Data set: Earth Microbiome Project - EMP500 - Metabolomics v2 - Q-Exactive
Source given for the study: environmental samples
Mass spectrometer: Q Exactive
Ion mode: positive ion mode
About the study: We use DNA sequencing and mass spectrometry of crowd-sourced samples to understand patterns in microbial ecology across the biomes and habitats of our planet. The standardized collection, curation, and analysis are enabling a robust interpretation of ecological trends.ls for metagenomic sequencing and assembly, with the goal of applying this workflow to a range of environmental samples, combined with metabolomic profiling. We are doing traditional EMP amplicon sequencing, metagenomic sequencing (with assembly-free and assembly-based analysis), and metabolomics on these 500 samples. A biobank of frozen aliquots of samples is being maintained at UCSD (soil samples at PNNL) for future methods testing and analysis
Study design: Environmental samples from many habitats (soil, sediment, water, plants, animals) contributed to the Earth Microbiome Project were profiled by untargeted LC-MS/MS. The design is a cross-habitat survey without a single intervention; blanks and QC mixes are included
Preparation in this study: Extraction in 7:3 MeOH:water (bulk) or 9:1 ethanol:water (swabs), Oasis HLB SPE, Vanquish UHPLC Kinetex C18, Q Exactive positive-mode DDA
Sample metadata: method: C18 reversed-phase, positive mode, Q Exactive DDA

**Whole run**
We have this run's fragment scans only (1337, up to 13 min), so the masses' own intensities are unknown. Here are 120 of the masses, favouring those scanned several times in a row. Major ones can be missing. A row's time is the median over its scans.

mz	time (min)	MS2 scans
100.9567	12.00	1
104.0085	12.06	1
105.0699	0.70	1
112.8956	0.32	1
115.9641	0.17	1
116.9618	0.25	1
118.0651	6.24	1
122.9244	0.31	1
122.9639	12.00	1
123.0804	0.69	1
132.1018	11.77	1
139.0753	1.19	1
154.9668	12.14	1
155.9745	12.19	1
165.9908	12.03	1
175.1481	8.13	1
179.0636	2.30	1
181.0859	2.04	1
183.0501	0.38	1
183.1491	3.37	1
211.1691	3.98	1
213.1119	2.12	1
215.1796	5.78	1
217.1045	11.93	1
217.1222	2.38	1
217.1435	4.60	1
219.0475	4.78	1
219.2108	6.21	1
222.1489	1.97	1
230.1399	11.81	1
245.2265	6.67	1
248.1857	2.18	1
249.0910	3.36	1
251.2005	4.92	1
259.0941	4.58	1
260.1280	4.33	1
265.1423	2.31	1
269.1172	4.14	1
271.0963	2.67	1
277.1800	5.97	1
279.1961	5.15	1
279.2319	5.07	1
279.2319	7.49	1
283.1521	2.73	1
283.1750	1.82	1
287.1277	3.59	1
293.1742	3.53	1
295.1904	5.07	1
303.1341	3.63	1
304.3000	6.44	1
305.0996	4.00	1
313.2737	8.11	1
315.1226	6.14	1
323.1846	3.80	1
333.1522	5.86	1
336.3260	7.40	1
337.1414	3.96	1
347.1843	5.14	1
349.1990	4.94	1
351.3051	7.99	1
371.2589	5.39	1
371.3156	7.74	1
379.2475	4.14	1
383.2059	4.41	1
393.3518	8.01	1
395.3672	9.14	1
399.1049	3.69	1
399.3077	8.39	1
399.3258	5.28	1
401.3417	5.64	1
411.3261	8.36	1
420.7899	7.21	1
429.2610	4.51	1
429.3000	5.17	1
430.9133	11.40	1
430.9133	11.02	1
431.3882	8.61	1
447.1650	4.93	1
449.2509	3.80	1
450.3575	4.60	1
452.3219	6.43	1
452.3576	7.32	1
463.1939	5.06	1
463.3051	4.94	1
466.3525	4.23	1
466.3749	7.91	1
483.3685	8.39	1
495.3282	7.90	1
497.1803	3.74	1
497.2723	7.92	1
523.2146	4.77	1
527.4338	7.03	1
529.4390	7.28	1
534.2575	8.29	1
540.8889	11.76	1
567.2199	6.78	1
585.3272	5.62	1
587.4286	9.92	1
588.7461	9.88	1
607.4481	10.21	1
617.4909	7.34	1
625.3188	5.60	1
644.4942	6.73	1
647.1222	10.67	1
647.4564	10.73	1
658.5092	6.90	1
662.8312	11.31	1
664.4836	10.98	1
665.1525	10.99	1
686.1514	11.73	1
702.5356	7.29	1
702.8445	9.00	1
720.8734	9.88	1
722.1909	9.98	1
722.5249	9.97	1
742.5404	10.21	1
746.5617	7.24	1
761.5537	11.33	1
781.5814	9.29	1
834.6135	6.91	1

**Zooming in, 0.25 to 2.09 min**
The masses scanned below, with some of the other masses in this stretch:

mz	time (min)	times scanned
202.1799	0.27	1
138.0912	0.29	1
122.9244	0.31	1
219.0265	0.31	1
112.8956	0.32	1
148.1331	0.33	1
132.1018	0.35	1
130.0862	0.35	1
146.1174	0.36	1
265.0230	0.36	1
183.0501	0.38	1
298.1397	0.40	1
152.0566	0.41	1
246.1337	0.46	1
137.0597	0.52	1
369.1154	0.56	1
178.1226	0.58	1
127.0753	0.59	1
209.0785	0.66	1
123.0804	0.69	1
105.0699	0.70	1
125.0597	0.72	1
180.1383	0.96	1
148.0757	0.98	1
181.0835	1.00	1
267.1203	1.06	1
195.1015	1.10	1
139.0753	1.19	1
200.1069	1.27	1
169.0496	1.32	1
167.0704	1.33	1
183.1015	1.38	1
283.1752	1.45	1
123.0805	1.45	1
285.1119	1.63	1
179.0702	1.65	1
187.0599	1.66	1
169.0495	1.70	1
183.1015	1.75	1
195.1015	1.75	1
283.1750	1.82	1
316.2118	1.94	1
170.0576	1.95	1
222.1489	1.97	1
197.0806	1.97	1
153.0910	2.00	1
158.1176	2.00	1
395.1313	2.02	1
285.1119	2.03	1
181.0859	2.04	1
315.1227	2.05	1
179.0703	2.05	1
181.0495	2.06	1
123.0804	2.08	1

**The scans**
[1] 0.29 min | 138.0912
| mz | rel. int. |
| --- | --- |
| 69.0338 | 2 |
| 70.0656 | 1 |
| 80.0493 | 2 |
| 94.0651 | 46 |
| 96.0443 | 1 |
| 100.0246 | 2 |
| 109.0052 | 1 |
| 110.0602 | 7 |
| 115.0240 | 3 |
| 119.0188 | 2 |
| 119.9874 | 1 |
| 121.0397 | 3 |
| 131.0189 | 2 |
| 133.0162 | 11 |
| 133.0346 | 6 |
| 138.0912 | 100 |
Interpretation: C8H12NO+; most likely C8H11NO as [M+H]+. No structure assigned.
Peak assignments: 138.0912 C8H12NO+ precursor; 110.0602 C6H8NO+ (loss of C2H4); 94.0651 C6H8N+ (loss of C2H4O)

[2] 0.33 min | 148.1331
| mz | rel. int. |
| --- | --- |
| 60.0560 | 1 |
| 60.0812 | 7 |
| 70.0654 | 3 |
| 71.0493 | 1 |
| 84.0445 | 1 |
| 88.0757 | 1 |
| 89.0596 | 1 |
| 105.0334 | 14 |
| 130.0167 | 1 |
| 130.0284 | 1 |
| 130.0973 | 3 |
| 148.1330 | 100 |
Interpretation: Ion formula probably C7H18NO2+.

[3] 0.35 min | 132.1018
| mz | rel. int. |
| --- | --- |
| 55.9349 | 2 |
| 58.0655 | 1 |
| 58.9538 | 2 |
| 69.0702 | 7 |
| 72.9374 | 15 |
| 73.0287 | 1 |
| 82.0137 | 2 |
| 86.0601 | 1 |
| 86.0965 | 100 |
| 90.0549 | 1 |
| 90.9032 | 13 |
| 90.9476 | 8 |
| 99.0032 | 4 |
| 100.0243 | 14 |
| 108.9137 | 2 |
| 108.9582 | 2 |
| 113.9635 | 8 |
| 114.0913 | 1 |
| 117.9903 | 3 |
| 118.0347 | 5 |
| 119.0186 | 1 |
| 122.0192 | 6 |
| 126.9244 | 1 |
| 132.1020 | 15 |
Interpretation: C6H14NO2+; most likely C6H13NO2 as [M+H]+. No structure assigned. Likely class: Carboxylic acids and derivatives.
Candidates for C6H13NO2 [M+H]+, with the chance of each: Leucine, CC(C)CC(N)C(=O)O 0.47; Isoleucine, CCC(C)C(N)C(=O)O 0.10; none of these 0.43
Peak assignments: 132.1020 C6H14NO2+ precursor; 86.0965 C5H12N+ (loss of CH2O2); 69.0702 C5H9+ (loss of CH5NO2)

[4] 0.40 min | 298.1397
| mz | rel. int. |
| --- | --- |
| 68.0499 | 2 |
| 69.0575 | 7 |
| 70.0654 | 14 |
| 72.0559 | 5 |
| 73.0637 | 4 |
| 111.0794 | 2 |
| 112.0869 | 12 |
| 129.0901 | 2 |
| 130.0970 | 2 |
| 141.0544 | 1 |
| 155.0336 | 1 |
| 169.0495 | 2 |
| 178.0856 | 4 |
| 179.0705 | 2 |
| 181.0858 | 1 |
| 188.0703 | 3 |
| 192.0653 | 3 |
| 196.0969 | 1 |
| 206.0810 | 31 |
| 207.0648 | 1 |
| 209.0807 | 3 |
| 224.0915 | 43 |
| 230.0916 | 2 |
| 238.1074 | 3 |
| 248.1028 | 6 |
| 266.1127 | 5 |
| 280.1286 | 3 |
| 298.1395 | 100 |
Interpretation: The ion is C13H20N3O5+.
Peak assignments: 298.1395 C13H20N3O5+ precursor; 280.1286 C13H18N3O4+ (loss of H2O); 266.1127 C12H16N3O4+ (loss of CH4O); 248.1028 C12H14N3O3+; 238.1074 C12H16NO4+ (loss of CH4N2O); 230.0916 C12H12N3O2+; 224.0915 C11H14NO4+ (loss of C2H6N2O); 209.0807 C11H13O4+ (loss of C2H7N3O); 206.0810 C11H12NO3+ (loss of C2H8N2O2); 192.0653 C10H10NO3+; 188.0703 C11H10NO2+; 179.0705 C10H11O3+; 178.0856 C10H12NO2+; 169.0495 C8H9O4+; 129.0901 C7H13O2+; 112.0869 C5H10N3+; 70.0654 C4H8N+; 68.0499 C4H6N+

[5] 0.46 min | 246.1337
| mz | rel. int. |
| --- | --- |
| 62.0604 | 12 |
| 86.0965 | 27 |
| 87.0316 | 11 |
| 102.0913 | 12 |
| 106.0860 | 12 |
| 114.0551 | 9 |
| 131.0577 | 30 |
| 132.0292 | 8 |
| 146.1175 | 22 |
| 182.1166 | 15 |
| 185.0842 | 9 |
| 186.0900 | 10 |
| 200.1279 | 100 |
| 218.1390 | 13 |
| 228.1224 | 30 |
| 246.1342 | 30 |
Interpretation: The ion is C11H20NO5+. Likely class: Carboxylic acids and derivatives.
Peak assignments: 246.1342 C11H20NO5+ precursor; 228.1224 C11H18NO4+ (loss of H2O); 218.1390 C10H20NO4+ (loss of CO); 200.1279 C10H18NO3+ (loss of CH2O2); 182.1166 C10H16NO2+ (loss of CH2O2 + H2O); 146.1175 C7H16NO2+; 132.0292 C4H6NO4+; 114.0551 C5H8NO2+; 106.0860 C4H12NO2+; 102.0913 C5H12NO+; 86.0965 C5H12N+; 62.0604 C2H8NO+

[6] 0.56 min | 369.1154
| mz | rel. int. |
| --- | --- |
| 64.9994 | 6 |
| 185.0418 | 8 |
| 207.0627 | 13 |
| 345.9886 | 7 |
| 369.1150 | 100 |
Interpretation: C15H22NaO9+; most likely C15H22O9 as [M+Na]+. No structure assigned.
Peak assignments: 369.1150 C15H22NaO9+ precursor; 207.0627 C9H12NaO4+; 185.0418 C6H10NaO5+; 64.9994 C2H2NaO+

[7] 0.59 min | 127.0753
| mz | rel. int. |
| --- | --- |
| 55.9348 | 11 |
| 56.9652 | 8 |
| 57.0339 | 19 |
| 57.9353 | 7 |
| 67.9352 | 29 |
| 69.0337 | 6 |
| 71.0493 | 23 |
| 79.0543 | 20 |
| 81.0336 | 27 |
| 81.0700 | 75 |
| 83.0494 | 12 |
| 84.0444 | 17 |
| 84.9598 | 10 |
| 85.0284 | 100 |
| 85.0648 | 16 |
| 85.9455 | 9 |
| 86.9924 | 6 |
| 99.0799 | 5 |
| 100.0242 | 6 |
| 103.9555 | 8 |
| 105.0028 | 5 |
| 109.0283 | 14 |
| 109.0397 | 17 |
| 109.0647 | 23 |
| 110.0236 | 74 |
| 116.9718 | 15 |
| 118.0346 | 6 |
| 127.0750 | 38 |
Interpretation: The ion is C7H11O2+.
Peak assignments: 127.0750 C7H11O2+ precursor; 109.0647 C7H9O+ (loss of H2O); 99.0799 C6H11O+ (loss of CO); 85.0648 C5H9O+ (loss of C2H2O); 85.0284 C4H5O2+ (loss of C3H6); 83.0494 C5H7O+ (loss of C2H4O); 81.0700 C6H9+ (loss of CH2O2); 81.0336 C5H5O+ (loss of C2H6O); 79.0543 C6H7+ (loss of CH4O2); 71.0493 C4H7O+ (loss of C3H4O); 69.0337 C4H5O+ (loss of C3H6O); 57.0339 C3H5O+ (loss of C4H6O)

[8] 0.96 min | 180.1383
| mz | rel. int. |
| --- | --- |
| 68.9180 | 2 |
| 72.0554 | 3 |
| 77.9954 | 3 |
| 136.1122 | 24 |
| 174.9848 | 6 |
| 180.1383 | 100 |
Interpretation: The ion is C11H18NO+.
Peak assignments: 180.1383 C11H18NO+ precursor; 136.1122 C9H14N+ (loss of C2H4O)

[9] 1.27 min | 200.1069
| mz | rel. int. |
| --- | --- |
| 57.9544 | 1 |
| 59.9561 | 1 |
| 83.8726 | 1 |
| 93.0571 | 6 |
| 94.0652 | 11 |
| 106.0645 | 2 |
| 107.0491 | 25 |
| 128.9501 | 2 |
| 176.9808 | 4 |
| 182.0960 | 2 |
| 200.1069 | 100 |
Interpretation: C13H14NO+; most likely C13H13NO as [M+H]+. No structure assigned.
Peak assignments: 200.1069 C13H14NO+ precursor; 182.0960 C13H12N+ (loss of H2O); 107.0491 C7H7O+ (loss of C6H7N); 106.0645 C7H8N+ (loss of C6H6O); 94.0652 C6H8N+; 93.0571 C6H7N+•

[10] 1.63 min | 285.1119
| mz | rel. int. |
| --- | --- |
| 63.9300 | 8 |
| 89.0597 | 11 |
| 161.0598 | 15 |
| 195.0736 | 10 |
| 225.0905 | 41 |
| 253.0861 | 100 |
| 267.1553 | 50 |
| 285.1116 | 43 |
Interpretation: The ion is C17H17O4+.
Peak assignments: 285.1116 C17H17O4+ precursor; 253.0861 C16H13O3+ (loss of CH4O); 225.0905 C15H13O2+ (loss of C2H4O2); 161.0598 C10H9O2+

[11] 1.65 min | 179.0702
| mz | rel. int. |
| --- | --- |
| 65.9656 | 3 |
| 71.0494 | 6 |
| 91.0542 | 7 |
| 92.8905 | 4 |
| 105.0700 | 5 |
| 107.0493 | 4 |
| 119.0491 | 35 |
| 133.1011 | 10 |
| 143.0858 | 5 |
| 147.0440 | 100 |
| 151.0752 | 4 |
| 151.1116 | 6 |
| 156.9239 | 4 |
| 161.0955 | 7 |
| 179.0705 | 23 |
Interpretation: The ion is C10H11O3+. Likely class: Cinnamic acids and derivatives.
Peak assignments: 179.0705 C10H11O3+ precursor; 151.0752 C9H11O2+ (loss of CO); 147.0440 C9H7O2+ (loss of CH4O); 119.0491 C8H7O+ (loss of C2H4O2); 105.0700 C8H9+ (loss of C2H2O3); 91.0542 C7H7+ (loss of C3H4O3); 71.0494 C4H7O+

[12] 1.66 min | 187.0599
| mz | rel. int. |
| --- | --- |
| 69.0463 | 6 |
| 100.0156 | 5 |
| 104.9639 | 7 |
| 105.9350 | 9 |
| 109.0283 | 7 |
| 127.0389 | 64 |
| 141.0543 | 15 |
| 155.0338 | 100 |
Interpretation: C8H11O5+; most likely C8H10O5 as [M+H]+. No structure assigned.
Candidates for C8H10O5 [M+H]+, with the chance of each: 5,6-dimethoxybenzene-1,2,4-triol, COc1c(O)cc(O)c(O)c1OC 0.08; 3,6-dimethoxybenzene-1,2,4-triol, COc1cc(O)c(OC)c(O)c1O (in silico) 0.07; 2,4-dimethoxybenzene-1,3,5-triol, COc1c(O)cc(O)c(OC)c1O 0.04; 4R-Talactone B, COC(=O)CC1=C(O)C(=O)OC1C 0.04; none of these 0.77
Peak assignments: 155.0338 C7H7O4+ (loss of CH4O); 141.0543 C7H9O3+ (loss of CH2O2); 127.0389 C6H7O3+ (loss of C2H4O2); 109.0283 C6H5O2+ (loss of C2H6O3)

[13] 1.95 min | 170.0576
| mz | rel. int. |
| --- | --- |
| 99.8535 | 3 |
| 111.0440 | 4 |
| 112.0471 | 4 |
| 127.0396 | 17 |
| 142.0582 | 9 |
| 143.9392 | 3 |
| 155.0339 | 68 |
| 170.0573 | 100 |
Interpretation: C9H9NNaO+; most likely C9H9NO as [M+Na]+. No structure assigned. Another ion of the same compound would help confirm this.
Peak assignments: 170.0573 C9H9NNaO+ precursor; 155.0339 C8H6NNaO+•; 127.0396 C7H6NNa+•

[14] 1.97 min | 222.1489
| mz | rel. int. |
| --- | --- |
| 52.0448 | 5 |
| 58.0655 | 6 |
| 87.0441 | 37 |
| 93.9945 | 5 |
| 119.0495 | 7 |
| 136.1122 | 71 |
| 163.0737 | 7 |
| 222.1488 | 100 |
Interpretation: The ion is C13H20NO2+.
Peak assignments: 222.1488 C13H20NO2+ precursor; 136.1122 C9H14N+ (loss of C4H6O2); 119.0495 C8H7O+; 87.0441 C4H7O2+; 58.0655 C3H8N+

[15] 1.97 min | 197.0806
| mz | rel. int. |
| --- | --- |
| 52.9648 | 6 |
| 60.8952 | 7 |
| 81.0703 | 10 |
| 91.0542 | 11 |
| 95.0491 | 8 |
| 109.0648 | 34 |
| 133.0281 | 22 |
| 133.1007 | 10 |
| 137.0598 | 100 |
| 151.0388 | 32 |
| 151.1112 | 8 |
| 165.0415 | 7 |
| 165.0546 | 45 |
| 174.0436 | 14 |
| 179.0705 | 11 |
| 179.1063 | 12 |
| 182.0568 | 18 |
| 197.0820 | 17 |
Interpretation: The ion is C10H13O4+.
Peak assignments: 197.0820 C10H13O4+ precursor; 182.0568 C9H10O4+•; 179.0705 C10H11O3+ (loss of H2O); 165.0546 C9H9O3+ (loss of CH4O); 151.0388 C8H7O3+ (loss of C2H6O); 137.0598 C8H9O2+ (loss of C2H4O2); 133.0281 C8H5O2+; 109.0648 C7H9O+ (loss of C3H4O3); 95.0491 C6H7O+; 91.0542 C7H7+; 81.0703 C6H9+

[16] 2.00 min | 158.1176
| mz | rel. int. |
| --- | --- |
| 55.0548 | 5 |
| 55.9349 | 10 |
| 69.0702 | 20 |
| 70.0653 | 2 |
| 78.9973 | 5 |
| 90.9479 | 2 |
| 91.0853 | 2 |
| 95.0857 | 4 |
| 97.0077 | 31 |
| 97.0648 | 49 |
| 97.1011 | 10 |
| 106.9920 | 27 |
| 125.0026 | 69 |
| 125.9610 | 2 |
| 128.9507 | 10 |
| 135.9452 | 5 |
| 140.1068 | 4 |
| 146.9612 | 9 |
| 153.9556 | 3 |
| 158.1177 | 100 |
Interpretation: The ion is C8H16NO2+. A better scan would help confirm this.

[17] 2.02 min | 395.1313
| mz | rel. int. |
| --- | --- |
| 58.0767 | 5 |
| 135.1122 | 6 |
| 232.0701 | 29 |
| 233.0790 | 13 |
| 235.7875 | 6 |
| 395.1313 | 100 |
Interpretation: Tentatively Syringin, COc1cc(C=CCO)cc(OC)c1OC1OC(CO)C(O)C(O)C1O or a related isomer (C17H24O9, [M+Na]+).
Candidates for C17H24O9 [M+Na]+, with the chance of each: Syringin, COc1cc(C=CCO)cc(OC)c1OC1OC(CO)C(O)C(O)C1O 0.15; C=CCc1cc(OC)c(OC2OC(CO)C(O)C(O)C2O)c(OC)c1O (in silico) 0.09; COc1ccc(C=CCO)c(OC)c1OC1OC(CO)C(O)C(O)C1O 0.06; COc1cc(C=CCO)c(OC)c(OC2OC(CO)C(O)C(O)C2O)c1 0.04; none of these 0.66
Peak assignments: 395.1313 C17H24NaO9+ precursor; 233.0790 C11H14NaO4+; 232.0701 C11H13NaO4+•

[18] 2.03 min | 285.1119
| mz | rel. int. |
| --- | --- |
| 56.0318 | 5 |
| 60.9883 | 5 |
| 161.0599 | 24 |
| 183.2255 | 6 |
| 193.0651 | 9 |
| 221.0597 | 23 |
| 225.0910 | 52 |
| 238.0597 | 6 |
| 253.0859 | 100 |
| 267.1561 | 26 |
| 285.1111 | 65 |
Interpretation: The ion is C17H17O4+.
Peak assignments: 285.1111 C17H17O4+ precursor; 253.0859 C16H13O3+ (loss of CH4O); 225.0910 C15H13O2+ (loss of C2H4O2); 221.0597 C15H9O2+; 193.0651 C14H9O+ (loss of C3H8O3); 161.0599 C10H9O2+

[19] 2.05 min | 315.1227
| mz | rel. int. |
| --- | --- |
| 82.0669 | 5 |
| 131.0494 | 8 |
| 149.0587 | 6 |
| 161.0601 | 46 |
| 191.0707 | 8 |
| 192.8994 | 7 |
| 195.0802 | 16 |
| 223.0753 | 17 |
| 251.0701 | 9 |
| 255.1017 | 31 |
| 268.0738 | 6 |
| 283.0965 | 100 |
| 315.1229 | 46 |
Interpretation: The ion is C18H19O5+. A better scan would help confirm this.
Peak assignments: 315.1229 C18H19O5+ precursor; 283.0965 C17H15O4+ (loss of CH4O); 255.1017 C16H15O3+ (loss of C2H4O2); 251.0701 C16H11O3+; 223.0753 C15H11O2+ (loss of C3H8O3); 195.0802 C14H11O+; 191.0707 C11H11O3+; 161.0601 C10H9O2+; 149.0587 C9H9O2+; 131.0494 C9H7O+

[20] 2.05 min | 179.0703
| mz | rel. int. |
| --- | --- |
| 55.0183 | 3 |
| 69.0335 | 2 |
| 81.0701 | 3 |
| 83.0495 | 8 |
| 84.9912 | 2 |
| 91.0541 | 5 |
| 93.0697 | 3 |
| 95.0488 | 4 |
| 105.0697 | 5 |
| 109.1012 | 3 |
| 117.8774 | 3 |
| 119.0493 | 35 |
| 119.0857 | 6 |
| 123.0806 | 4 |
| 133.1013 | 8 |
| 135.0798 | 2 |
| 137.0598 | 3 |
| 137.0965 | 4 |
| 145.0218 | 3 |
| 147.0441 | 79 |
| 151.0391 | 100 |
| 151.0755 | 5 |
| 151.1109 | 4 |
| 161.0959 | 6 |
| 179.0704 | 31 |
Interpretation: The ion is C10H11O3+.
Candidates for C10H12O4 [M+H-H2O]+, with the chance of each: beta-Hydroxypropiovanillone, COc1cc(C(=O)CCO)ccc1O 0.34; none of these 0.66
Peak assignments: 179.0704 C10H11O3+ precursor; 151.0755 C9H11O2+ (loss of CO); 151.0391 C8H7O3+ (loss of C2H4); 147.0441 C9H7O2+ (loss of CH4O); 119.0493 C8H7O+ (loss of C2H4O2); 105.0697 C8H9+ (loss of C2H2O3); 91.0541 C7H7+ (loss of C3H4O3); 83.0495 C5H7O+ (loss of C5H4O2)

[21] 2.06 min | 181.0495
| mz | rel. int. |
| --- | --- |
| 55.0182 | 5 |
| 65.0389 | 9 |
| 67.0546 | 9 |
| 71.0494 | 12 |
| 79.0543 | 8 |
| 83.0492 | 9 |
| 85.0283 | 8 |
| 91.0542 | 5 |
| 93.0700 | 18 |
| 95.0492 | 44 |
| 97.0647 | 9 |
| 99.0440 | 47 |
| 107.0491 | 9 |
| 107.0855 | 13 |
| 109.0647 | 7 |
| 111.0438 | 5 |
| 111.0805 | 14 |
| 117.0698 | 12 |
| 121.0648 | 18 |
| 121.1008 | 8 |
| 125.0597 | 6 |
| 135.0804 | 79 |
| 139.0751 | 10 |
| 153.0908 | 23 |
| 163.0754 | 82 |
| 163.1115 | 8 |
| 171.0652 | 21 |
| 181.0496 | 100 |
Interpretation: The ion is C9H9O4+.

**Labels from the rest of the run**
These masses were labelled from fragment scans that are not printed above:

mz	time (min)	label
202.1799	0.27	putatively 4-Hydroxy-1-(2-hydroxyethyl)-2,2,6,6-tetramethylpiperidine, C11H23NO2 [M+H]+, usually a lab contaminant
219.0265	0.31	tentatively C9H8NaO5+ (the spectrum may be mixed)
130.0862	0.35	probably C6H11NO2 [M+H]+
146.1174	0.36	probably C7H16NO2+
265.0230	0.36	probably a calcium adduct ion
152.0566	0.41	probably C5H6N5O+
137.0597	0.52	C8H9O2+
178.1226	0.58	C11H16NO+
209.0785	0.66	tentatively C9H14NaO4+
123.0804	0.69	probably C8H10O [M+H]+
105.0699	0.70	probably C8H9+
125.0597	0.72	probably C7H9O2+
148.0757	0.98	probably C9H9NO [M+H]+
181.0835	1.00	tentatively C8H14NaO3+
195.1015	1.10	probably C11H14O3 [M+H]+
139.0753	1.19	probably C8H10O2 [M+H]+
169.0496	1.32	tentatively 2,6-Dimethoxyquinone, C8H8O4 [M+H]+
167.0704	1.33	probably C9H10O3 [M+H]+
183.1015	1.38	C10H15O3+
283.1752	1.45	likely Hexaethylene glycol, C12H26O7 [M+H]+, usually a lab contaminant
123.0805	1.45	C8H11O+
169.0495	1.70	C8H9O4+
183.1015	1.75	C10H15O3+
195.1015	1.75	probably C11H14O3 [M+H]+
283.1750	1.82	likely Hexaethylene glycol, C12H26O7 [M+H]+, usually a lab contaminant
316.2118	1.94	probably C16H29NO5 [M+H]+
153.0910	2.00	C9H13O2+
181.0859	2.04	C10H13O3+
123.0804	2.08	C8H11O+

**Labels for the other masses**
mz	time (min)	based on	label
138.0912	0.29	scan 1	probably C8H11NO [M+H]+
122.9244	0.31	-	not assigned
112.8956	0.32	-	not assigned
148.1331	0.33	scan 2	tentatively C7H18NO2+
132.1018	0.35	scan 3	probably C6H13NO2 [M+H]+
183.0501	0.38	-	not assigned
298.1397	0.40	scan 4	C13H20N3O5+
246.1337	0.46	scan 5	C11H20NO5+
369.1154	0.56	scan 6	probably C15H22O9 [M+Na]+
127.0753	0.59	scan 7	C7H11O2+
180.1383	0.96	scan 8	C11H18NO+
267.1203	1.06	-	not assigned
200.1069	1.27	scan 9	probably C13H13NO [M+H]+
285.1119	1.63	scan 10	C17H17O4+
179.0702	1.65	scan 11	C10H11O3+
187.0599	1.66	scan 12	probably C8H10O5 [M+H]+
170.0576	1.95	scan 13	probably C9H9NO [M+Na]+
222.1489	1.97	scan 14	C13H20NO2+
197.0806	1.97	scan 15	C10H13O4+
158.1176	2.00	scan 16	probably C8H16NO2+
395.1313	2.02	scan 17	tentatively Syringin or an isomer, C17H24O9 [M+Na]+
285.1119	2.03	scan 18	C17H17O4+
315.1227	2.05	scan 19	probably C18H19O5+
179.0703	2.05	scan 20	C10H11O3+
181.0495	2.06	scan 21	probably C9H9O4+